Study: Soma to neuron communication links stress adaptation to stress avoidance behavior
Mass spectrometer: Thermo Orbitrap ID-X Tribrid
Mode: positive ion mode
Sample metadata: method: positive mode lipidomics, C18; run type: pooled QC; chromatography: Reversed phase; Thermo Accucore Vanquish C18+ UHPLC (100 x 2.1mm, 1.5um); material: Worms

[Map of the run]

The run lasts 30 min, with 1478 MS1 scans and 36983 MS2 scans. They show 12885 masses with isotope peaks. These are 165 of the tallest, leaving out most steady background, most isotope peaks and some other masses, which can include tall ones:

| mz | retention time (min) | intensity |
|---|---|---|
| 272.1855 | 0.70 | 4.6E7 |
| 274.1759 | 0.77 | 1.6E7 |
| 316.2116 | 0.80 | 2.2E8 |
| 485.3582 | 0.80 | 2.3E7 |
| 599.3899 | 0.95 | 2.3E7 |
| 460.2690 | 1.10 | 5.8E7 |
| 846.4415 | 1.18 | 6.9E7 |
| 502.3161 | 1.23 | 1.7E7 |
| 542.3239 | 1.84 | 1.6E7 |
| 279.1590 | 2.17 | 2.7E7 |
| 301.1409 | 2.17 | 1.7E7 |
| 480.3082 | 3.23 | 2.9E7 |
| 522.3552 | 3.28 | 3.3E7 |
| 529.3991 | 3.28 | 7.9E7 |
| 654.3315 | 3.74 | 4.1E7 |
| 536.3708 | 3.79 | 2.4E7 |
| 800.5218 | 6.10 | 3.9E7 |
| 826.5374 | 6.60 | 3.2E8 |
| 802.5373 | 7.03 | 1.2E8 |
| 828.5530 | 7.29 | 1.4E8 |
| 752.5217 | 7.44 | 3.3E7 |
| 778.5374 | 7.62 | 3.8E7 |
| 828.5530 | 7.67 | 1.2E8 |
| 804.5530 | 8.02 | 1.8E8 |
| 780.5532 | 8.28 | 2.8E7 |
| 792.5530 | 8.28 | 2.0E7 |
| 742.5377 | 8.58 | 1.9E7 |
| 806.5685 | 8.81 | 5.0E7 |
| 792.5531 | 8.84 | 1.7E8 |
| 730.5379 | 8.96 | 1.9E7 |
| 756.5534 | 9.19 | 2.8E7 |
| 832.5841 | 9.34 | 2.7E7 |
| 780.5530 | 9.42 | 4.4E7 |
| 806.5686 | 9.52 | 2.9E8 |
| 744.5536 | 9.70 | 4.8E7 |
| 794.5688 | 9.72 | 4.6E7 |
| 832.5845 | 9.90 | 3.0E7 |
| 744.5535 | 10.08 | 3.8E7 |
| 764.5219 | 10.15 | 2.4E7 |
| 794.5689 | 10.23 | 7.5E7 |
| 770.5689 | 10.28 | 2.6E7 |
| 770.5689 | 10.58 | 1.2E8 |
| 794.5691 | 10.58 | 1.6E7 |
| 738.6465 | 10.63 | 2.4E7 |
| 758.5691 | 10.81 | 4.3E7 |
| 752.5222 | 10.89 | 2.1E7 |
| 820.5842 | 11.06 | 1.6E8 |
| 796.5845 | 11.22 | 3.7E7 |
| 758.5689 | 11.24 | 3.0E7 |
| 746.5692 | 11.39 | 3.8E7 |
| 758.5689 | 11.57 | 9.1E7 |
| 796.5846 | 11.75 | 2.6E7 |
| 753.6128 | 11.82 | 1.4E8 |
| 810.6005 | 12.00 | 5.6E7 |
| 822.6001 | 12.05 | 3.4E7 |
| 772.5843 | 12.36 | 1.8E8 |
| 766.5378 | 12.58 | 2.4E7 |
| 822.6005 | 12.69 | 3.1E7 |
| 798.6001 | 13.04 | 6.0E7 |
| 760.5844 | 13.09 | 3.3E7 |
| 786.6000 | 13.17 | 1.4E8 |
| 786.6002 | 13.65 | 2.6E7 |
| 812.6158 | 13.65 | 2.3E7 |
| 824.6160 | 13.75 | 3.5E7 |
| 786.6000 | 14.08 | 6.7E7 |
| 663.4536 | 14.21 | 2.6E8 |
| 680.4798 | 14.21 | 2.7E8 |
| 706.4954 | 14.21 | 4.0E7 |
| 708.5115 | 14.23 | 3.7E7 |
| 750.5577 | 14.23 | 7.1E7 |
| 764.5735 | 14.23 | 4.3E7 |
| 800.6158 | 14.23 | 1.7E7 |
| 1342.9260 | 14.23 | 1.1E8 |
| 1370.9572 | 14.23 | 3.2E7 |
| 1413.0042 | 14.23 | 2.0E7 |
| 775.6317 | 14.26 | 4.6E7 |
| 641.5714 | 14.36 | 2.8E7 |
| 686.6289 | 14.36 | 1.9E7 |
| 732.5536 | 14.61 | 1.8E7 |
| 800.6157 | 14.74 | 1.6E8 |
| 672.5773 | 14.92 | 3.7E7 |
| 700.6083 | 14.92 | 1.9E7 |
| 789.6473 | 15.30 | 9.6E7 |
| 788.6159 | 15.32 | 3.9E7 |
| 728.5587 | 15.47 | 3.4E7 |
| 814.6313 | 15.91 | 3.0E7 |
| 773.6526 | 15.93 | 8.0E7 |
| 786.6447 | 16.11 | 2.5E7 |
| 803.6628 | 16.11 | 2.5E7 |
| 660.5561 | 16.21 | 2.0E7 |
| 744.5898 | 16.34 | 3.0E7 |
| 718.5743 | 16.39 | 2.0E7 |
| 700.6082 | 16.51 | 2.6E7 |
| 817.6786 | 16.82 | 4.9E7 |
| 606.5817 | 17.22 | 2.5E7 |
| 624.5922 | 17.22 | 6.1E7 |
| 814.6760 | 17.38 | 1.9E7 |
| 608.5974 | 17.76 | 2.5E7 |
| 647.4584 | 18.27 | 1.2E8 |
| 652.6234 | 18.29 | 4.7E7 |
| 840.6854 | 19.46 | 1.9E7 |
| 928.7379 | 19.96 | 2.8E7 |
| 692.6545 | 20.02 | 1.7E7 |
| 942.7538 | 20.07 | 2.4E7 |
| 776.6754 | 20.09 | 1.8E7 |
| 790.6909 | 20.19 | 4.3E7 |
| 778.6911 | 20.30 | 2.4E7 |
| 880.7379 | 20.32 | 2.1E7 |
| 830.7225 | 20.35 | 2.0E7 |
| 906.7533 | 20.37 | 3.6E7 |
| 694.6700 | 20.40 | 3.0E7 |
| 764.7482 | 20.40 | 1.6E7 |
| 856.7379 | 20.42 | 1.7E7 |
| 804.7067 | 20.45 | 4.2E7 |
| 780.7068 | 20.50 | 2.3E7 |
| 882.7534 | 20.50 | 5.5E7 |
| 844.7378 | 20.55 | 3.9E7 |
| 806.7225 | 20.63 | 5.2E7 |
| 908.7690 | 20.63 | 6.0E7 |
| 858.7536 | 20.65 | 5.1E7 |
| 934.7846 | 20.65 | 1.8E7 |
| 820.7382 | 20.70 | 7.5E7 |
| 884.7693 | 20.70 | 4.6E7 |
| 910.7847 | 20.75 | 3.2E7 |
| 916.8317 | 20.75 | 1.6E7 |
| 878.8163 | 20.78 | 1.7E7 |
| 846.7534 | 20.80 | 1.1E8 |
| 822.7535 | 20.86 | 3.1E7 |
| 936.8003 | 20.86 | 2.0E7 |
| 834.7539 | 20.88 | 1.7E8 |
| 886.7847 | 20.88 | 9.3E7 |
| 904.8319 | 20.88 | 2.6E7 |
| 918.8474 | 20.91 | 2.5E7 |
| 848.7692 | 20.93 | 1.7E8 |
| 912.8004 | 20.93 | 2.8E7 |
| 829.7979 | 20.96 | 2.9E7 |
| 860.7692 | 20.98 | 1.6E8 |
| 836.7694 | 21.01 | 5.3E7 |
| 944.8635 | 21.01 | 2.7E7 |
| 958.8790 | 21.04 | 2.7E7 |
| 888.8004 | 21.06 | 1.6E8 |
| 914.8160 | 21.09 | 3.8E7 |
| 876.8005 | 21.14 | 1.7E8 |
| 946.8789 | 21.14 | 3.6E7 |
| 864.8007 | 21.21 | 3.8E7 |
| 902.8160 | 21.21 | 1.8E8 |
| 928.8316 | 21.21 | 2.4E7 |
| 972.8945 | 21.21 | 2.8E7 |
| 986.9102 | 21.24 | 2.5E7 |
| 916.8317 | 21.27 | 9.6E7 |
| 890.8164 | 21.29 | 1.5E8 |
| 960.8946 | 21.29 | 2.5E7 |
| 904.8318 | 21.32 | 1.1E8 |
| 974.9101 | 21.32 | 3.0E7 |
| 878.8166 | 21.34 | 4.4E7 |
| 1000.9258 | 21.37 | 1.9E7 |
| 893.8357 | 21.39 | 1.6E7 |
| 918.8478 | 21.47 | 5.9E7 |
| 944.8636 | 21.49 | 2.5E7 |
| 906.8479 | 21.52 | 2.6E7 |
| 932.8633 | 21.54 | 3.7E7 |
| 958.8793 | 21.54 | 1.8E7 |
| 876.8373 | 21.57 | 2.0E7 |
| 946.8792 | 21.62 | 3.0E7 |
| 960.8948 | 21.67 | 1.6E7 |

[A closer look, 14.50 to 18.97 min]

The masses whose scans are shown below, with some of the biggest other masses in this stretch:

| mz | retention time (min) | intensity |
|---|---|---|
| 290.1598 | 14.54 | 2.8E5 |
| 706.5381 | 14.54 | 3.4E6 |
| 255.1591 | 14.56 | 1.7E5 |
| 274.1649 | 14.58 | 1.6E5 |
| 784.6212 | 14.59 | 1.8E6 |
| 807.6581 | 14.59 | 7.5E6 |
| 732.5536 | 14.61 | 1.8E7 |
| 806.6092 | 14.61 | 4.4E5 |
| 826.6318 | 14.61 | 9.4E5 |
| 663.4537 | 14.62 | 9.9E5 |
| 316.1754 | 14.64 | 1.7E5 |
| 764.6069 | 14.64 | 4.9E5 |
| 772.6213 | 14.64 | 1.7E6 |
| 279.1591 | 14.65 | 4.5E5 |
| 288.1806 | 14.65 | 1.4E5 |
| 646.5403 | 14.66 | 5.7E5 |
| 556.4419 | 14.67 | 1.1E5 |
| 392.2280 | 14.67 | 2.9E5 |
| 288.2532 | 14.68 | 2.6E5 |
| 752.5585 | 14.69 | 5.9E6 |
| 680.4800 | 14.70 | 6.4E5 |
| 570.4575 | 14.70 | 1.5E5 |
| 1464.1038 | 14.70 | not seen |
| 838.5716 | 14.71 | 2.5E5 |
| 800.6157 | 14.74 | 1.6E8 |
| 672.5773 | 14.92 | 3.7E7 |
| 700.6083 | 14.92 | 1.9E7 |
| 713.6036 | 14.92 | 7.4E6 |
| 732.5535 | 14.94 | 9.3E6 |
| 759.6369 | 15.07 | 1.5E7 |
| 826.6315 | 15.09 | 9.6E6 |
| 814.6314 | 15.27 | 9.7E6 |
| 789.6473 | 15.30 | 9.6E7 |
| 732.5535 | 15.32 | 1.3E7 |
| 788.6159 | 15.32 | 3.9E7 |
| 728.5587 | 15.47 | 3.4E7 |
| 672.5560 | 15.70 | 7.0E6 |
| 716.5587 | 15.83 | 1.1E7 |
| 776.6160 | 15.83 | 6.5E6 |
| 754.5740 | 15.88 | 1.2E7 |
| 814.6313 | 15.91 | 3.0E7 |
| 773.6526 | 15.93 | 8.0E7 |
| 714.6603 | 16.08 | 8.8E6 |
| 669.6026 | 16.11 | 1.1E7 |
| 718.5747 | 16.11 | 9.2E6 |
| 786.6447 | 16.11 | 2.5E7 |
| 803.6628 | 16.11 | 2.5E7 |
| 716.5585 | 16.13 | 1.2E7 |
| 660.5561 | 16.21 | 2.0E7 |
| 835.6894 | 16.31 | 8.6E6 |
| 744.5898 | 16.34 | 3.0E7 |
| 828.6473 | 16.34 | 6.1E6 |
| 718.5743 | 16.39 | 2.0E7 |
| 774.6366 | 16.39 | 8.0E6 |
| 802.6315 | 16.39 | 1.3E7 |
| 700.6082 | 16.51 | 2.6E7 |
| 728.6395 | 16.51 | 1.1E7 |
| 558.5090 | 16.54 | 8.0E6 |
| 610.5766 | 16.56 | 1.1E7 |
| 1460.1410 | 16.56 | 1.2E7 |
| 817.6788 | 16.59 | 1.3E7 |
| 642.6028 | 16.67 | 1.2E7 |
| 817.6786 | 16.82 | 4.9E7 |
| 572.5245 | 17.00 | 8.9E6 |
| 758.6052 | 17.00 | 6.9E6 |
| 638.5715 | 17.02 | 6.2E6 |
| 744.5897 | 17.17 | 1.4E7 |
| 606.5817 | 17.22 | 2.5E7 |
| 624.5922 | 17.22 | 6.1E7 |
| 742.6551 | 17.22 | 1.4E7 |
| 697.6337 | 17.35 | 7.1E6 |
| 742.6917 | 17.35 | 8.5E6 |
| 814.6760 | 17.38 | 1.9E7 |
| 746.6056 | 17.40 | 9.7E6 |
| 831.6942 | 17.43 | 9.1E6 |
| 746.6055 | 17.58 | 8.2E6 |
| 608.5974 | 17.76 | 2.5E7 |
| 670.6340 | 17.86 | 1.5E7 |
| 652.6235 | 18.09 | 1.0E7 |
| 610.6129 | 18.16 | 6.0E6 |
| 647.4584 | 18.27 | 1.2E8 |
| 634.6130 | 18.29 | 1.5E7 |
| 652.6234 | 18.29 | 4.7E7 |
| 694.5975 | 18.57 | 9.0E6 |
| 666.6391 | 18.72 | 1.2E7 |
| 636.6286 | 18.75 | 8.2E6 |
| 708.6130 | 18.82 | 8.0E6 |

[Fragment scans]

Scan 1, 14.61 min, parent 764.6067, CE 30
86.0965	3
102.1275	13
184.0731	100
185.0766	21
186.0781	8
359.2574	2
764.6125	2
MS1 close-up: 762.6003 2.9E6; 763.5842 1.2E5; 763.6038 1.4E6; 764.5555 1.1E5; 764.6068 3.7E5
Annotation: A weak lead: PC 34:0, C42H84NO8P, [M+H]+. What was isolated is the M+2 isotope of that ion. (p = 0.62)

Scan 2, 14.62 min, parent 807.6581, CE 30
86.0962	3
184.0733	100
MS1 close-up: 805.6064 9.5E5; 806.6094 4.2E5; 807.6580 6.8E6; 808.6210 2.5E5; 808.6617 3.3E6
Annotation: Ion formula C44H92N2O8P+; adduct and structure open. (p = 1.00). Class: Glycerophospholipids.
Peak assignments:
184.0733 C5H15NO4P+

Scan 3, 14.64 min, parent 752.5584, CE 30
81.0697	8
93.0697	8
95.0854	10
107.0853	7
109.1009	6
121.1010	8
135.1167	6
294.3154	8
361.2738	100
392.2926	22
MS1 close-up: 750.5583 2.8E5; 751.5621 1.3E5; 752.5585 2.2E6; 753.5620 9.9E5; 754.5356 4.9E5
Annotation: Ion formula C43H79NO7P+; adduct and structure open. (p = 1.00).
Peak assignments:
81.0697 C6H9+
93.0697 C7H9+
95.0854 C7H11+
107.0853 C8H11+
109.1009 C8H13+
121.1010 C9H13+
135.1167 C10H15+
294.3154 C20H40N+
361.2738 C23H37O3+
392.2926 C20H43NO4P+

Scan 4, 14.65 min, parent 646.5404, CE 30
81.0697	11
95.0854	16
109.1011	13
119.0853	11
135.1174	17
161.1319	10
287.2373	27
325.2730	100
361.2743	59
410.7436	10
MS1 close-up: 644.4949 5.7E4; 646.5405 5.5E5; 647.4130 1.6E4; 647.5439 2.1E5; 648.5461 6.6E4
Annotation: Ion C40H72NO5+, likely [M+NH4]+ of C40H68O5; structure open. (p = 0.98). Class: Glycerolipids.
Peak assignments:
81.0697 C6H9+
95.0854 C7H11+
109.1011 C8H13+
119.0853 C9H11+
135.1174 C10H15+
161.1319 C12H17+
287.2373 C20H31O+
325.2730 C20H37O3+

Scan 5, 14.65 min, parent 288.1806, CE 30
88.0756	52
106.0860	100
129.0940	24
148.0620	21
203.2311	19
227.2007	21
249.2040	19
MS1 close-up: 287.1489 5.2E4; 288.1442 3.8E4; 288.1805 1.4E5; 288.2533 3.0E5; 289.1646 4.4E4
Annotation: Ion formula C14H26NO5+; adduct and structure open. This scan alone may not settle the call. (p = 0.96) The spectrum may be mixed.
Peak assignments:
88.0756 C4H10NO+
106.0860 C4H12NO2+

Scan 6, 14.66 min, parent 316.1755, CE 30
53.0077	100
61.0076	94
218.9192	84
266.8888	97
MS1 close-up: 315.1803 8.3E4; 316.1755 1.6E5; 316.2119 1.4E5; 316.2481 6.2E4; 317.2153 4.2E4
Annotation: Tentative composition C15H26NO6+. Another ion of the same compound would help confirm this. Much of the strong signal is not assigned to this ion. The spectrum may be mixed.

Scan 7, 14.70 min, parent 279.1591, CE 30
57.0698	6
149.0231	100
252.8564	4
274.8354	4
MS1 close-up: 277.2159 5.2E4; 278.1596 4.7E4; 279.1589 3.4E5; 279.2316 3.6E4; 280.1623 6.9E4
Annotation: Ion C16H23O4+, likely [M+H]+ of C16H22O4; structure open. (p = 0.74). Class: Benzene and substituted derivatives.
Structure candidates for C16H22O4 [M+H]+, most likely first:
Dibutyl phthalate, CCCCOC(=O)c1ccccc1C(=O)OCCCC, p=26%
Diisobutyl phthalate, CC(C)COC(=O)c1ccccc1C(=O)OCC(C)C, p=18%
Octyl hydrogen phthalate, CCCCCCCCOC(=O)c1ccccc1C(=O)O, p=4%
not listed, p=52%
Peak assignments:
57.0698 C4H9+
149.0231 C8H5O3+

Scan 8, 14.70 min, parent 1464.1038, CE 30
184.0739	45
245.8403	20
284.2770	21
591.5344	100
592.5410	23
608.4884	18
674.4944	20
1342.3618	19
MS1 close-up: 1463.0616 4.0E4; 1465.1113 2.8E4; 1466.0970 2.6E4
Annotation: Tentative composition C80H157N2O16P2+. Another ion of the same compound would help confirm this. Much of the strong signal is not assigned to this ion.

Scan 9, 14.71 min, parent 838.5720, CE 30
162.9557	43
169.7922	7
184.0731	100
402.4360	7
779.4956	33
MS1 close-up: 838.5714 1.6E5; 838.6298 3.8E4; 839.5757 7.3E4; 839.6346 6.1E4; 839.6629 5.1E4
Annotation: Tentative composition C45H86KNO8P+.
Peak assignments:
162.9557 C2H5KO4P+
779.4956 C42H77KO8P+

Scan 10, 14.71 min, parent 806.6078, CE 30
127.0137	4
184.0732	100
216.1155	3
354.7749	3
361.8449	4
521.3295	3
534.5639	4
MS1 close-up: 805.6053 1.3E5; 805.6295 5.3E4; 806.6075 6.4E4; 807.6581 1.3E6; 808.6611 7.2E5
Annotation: Ion C47H85NO7P+, likely [M+H]+ of C47H84NO7P; structure open. This scan alone may not settle the call. (p = 0.90).
Peak assignments:
184.0732 C5H15NO4P+

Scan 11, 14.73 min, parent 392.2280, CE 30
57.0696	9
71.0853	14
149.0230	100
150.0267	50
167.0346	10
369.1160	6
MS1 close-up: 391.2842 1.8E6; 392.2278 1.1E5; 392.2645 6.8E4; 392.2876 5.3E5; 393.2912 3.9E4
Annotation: Tentative composition C18H34NO8+. This spectrum alone may not be enough to confirm it. (p = 0.53) The spectrum may be mixed.
Peak assignments:
57.0696 C4H9+
71.0853 C5H11+
149.0230 C8H5O3+

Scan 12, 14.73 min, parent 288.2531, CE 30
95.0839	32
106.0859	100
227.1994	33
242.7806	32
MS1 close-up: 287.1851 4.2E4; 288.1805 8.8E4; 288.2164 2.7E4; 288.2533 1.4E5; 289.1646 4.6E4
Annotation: Ion C16H34NO3+, likely [M+H]+ of C16H33NO3; structure open. (p = 0.85).
Structure candidates for C16H33NO3 [M+H]+, most likely first:
Lauryl diethanolamide, CCCCCCCCCCCC(=O)N(CCO)CCO, p=32%
not listed, p=68%
Peak assignments:
106.0859 C4H12NO2+
227.1994 C14H27O2+

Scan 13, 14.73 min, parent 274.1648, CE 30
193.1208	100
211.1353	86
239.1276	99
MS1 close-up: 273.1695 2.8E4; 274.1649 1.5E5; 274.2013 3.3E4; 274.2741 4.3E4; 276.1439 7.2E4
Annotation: Tentative composition C13H24NO5+.

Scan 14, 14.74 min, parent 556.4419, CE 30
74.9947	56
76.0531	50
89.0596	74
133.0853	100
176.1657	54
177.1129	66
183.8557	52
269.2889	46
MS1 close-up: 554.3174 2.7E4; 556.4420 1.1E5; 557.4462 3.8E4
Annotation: Tentative composition C28H62NO9+.

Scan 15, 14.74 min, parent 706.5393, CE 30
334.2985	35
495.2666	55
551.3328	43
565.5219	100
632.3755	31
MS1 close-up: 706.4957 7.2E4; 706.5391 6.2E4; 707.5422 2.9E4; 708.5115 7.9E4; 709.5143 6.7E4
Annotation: Tentative composition C38H77NO8P+. This scan alone may not settle the call. The spectrum may be mixed.

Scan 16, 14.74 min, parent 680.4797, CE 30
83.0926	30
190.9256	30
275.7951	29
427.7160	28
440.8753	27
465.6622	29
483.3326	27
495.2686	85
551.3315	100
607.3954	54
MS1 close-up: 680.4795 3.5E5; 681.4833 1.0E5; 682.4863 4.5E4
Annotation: Tentative composition C42H67NO4P+. This scan alone may not settle the call.

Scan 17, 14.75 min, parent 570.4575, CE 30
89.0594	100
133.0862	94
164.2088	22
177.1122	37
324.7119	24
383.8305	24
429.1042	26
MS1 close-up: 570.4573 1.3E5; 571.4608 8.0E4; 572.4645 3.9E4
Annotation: Ion C29H64NO9+, likely [M+NH4]+ of C29H60O9; structure open. (p = 0.84). Class: Organooxygen compounds.
Peak assignments:
89.0594 C4H9O2+
133.0862 C6H13O3+
177.1122 C8H17O4+

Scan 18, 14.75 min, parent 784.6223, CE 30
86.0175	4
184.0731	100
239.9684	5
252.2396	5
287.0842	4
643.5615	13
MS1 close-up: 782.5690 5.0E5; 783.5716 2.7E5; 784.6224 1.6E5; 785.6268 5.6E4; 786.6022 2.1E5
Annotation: Ion formula C45H87NO7P+; adduct and structure open. This scan alone may not settle the call. (p = 0.96).
Peak assignments:
184.0731 C5H15NO4P+

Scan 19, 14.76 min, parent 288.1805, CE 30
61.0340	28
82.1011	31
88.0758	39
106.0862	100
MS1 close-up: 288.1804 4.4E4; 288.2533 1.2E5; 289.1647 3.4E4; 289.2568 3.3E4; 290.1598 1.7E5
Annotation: Ion formula C14H26NO5+; adduct and structure open. This scan alone may not settle the call. (p = 0.96) The spectrum may be mixed.
Peak assignments:
88.0758 C4H10NO+
106.0862 C4H12NO2+

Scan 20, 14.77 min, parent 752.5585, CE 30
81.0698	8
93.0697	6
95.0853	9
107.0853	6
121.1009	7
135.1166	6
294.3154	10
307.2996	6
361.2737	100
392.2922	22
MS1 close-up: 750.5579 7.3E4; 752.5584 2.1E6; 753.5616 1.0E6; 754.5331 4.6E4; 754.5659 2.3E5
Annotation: Ion formula C43H79NO7P+; adduct and structure open. (p = 1.00). Class: Glycerophospholipids.
Peak assignments:
81.0698 C6H9+
93.0697 C7H9+
95.0853 C7H11+
107.0853 C8H11+
121.1009 C9H13+
135.1166 C10H15+
294.3154 C20H40N+
307.2996 C21H39O+
361.2737 C23H37O3+
392.2922 C20H43NO4P+

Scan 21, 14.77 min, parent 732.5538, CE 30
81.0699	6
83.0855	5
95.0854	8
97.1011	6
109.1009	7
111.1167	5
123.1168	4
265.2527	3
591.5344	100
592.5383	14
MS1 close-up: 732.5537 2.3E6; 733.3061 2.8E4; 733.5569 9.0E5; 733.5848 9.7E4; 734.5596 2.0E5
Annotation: Level 3: PE 35:1 | C40H78NO8P | [M+H]+.
Peak assignments:
81.0699 C6H9+
83.0855 C6H11+
95.0854 C7H11+
97.1011 C7H13+
109.1009 C8H13+
111.1167 C8H15+
591.5344 C38H71O4+

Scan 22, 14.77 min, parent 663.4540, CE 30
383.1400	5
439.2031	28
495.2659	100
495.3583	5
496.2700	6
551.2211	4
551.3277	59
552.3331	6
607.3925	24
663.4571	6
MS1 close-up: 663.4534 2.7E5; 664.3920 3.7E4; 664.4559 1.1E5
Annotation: Putatively Tris(2,4-di-tert-butylphenyl)phosphate (C42H63O4P, [M+H]+): CC(C)(C)c1ccc(OP(=O)(Oc2ccc(C(C)(C)C)cc2C(C)(C)C)Oc2ccc(C(C)(C)C)cc2C(C)(C)C)c(C(C)(C)C)c1. (Organic phosphoric acids and derivatives).
Peak assignments:
383.1400 C22H24O4P+
439.2031 C26H32O4P+
495.2659 C30H40O4P+
551.3277 C34H48O4P+
663.4571 C42H64O4P+ precursor

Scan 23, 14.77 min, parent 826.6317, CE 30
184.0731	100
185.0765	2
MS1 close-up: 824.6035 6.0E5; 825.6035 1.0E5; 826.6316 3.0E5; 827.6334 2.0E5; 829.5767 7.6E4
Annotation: Tentative composition C47H89NO8P+.
Peak assignments:
184.0731 C5H15NO4P+

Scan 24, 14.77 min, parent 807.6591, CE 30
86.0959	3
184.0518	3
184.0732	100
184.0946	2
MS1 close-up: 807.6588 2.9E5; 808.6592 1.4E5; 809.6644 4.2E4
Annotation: Tentative composition C44H92N2O8P+. (p = 0.66).
Peak assignments:
184.0732 C5H15NO4P+

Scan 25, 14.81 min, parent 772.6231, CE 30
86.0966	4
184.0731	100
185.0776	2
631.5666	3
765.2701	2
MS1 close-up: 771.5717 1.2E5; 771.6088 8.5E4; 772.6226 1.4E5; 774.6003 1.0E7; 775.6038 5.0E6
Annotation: Level 3: PC O-36:2 | C44H86NO7P | [M+H]+. Only the total of carbons and double bonds is known.
Peak assignments:
184.0731 C5H15NO4P+

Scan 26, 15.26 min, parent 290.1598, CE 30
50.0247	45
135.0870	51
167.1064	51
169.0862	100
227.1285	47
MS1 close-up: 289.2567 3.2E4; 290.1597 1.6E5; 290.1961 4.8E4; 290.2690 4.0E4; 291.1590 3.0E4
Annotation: Ion formula C13H24NO6+; adduct and structure open. This scan alone may not settle the call. (p = 0.92).
Structure candidates for C13H23NO6 [M+H]+, most likely first:
diethyl 2-[(2S)-4-methyl-1-nitropentan-2-yl]propanedioate, CCOC(=O)C(C(=O)OCC)C(CC(C)C)C[N+](=O)[O-], p=15%
not listed, p=85%
Peak assignments:
167.1064 C10H15O2+
169.0862 C9H13O3+

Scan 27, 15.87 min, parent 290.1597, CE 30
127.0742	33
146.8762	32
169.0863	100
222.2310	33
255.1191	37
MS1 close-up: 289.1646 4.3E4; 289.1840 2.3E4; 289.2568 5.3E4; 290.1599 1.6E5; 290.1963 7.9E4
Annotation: Tentative composition C13H24NO6+. (p = 0.61).
Peak assignments:
127.0742 C7H11O2+
169.0863 C9H13O3+

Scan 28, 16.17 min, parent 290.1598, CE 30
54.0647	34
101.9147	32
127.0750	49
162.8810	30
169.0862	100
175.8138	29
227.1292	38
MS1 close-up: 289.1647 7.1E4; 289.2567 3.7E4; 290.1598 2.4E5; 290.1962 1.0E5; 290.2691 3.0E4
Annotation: Tentative composition C13H24NO6+. This scan alone may not settle the call.

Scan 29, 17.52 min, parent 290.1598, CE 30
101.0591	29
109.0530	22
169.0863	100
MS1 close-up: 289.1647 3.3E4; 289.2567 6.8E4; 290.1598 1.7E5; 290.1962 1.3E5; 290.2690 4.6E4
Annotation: Ion formula C13H24NO6+; adduct and structure open. This scan alone may not settle the call. (p = 0.96) The spectrum may be mixed.
Peak assignments:
101.0591 C5H9O2+
169.0863 C9H13O3+

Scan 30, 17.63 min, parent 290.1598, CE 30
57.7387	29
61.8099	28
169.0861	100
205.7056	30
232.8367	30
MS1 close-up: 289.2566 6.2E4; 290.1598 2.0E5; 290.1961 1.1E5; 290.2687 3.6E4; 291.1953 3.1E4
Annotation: Ion formula C13H24NO6+; adduct and structure open. This scan alone may not settle the call. Much of the strong signal is not assigned to this ion.

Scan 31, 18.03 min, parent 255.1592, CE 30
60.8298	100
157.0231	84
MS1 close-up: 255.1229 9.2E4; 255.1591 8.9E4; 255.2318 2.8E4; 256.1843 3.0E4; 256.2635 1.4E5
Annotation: Tentative composition C14H23O4+. This scan alone may not settle the call. Much of the strong signal is not assigned to this ion. The spectrum may be mixed.

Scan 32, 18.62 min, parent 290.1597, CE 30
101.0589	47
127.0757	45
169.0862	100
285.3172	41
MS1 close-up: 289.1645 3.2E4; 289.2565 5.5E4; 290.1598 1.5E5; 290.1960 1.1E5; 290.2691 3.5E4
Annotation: Ion C13H24NO6+, likely [M+NH4]+ of C13H20O6; structure open. (p = 0.91).
Peak assignments:
101.0589 C5H9O2+
127.0757 C7H11O2+
169.0862 C9H13O3+

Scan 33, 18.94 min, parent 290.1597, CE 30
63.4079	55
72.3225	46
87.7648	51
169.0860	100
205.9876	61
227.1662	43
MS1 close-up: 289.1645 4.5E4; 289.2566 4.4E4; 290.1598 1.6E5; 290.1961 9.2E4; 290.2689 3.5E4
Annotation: Tentative composition C13H24NO6+. Much of the strong signal is not assigned to this ion. The spectrum may be mixed.

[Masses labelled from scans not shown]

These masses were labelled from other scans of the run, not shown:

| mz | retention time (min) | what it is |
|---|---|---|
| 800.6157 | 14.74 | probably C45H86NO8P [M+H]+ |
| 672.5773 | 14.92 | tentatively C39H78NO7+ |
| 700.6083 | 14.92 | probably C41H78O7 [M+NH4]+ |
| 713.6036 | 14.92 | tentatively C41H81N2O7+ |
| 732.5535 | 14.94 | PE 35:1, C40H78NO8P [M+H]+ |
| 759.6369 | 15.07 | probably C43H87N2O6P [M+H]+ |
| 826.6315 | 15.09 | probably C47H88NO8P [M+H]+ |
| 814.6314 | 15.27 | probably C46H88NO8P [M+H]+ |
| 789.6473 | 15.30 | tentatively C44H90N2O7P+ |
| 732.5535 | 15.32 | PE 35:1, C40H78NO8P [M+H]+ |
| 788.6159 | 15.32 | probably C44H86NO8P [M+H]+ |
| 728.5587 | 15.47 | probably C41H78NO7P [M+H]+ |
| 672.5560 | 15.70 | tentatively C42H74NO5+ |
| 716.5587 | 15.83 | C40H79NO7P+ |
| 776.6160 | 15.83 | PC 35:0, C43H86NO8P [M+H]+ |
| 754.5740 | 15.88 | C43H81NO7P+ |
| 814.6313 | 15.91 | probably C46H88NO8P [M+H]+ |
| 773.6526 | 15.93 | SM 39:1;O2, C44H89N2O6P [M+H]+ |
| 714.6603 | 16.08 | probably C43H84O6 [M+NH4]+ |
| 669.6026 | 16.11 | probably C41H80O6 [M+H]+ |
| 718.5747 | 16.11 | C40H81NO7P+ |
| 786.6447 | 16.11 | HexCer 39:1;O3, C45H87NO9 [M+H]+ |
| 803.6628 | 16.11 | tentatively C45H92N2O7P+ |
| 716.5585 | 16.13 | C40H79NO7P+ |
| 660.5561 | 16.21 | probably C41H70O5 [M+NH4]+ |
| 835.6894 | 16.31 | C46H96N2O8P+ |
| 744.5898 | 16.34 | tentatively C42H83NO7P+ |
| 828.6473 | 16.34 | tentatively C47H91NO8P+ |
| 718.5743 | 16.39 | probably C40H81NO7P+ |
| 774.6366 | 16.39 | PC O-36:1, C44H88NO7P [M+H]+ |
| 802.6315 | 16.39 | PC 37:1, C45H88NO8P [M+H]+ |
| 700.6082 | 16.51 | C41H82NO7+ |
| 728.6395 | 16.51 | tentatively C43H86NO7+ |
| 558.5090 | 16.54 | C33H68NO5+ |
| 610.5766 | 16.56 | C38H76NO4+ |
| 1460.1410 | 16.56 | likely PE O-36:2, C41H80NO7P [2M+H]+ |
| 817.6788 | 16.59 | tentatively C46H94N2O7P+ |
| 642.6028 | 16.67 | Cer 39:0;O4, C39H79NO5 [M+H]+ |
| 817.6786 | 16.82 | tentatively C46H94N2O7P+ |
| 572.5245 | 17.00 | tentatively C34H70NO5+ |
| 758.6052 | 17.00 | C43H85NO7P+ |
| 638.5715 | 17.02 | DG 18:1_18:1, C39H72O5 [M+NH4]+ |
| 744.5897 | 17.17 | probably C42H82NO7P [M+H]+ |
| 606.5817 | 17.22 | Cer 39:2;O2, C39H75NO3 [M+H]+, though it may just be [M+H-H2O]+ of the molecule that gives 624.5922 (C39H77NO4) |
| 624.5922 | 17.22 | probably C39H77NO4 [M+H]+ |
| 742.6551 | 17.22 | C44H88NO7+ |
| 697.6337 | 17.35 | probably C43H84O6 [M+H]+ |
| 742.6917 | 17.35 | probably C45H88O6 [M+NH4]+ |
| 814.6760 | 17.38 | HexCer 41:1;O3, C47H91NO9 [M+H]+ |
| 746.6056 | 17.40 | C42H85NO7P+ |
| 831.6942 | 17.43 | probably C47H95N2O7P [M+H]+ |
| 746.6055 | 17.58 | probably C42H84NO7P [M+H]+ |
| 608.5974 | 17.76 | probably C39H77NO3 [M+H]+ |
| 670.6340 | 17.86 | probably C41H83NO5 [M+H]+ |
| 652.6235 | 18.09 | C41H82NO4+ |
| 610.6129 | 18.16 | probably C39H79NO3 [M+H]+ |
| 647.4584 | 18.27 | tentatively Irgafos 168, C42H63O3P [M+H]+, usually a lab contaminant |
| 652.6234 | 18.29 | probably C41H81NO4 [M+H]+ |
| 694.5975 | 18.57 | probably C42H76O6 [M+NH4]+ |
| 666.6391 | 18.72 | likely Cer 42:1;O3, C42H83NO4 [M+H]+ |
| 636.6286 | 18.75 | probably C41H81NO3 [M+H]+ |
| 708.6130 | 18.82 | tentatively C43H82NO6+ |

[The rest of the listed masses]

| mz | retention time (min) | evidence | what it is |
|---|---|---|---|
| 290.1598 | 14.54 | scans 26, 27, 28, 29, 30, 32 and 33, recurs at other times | probably C13H20O6 [M+NH4]+ (perhaps background, or a peak's tail) |
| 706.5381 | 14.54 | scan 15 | tentatively C38H77NO8P+ (the spectrum may be mixed) |
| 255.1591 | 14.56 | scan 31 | tentatively C14H23O4+ (the spectrum may be mixed) |
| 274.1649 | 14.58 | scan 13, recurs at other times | tentatively C13H24NO5+ (perhaps background, or a peak's tail) |
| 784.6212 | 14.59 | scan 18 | probably C45H87NO7P+ |
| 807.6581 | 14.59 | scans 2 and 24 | C44H92N2O8P+ |
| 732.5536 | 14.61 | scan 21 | PE 35:1, C40H78NO8P [M+H]+ |
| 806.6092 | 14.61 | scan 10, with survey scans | probably an isotope peak of 805.6064, and not the ion that its scan alone suggests |
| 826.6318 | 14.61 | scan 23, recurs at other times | tentatively C47H89NO8P+ (perhaps background, or a peak's tail) |
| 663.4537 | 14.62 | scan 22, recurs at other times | putatively Tris(2,4-di-tert-butylphenyl)phosphate, C42H63O4P [M+H]+, usually a lab contaminant (perhaps background, or a peak's tail) |
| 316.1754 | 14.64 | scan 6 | tentatively C15H26NO6+ (the spectrum may be mixed) |
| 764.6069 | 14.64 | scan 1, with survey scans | probably an isotope peak of 762.6005 |
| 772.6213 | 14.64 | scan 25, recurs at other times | PC O-36:2, C44H86NO7P [M+H]+ (perhaps background, or a peak's tail) |
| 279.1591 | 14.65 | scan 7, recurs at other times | probably C16H22O4 [M+H]+ (perhaps background, or a peak's tail) |
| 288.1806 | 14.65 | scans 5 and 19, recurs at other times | probably C14H26NO5+ (the spectrum may be mixed) (perhaps background, or a peak's tail) |
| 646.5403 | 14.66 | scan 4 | probably C40H68O5 [M+NH4]+ |
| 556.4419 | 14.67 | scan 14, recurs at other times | tentatively C28H62NO9+ (perhaps background, or a peak's tail) |
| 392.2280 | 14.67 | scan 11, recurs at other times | tentatively C18H34NO8+ (the spectrum may be mixed) (perhaps background, or a peak's tail) |
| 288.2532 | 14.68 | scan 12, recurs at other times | probably C16H33NO3 [M+H]+ (perhaps background, or a peak's tail) |
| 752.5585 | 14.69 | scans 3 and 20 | C43H79NO7P+ |
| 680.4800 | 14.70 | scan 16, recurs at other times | tentatively C42H67NO4P+ (perhaps background, or a peak's tail) |
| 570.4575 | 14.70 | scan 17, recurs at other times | probably C29H60O9 [M+NH4]+ (perhaps background, or a peak's tail) |
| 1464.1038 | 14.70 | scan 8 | tentatively C80H157N2O16P2+ (the spectrum may be mixed) (not in the survey scan, so doubtful) |
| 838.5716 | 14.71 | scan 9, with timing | probably [M+K]+ of the molecule that gives 800.6157 (C45H86NO8P) |
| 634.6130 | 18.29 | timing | probably [M+H-H2O]+ of the molecule that gives 652.6234 (C41H81NO4) |

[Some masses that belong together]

- At 14.74 min, 2 masses probably come from one molecule, C45H86NO8P: 800.6157 [M+H]+ and 838.5716 [M+K]+.
- At 18.29 min, 2 masses probably come from one molecule, C41H81NO4: 652.6234 [M+H]+ and 634.6130 [M+H-H2O]+.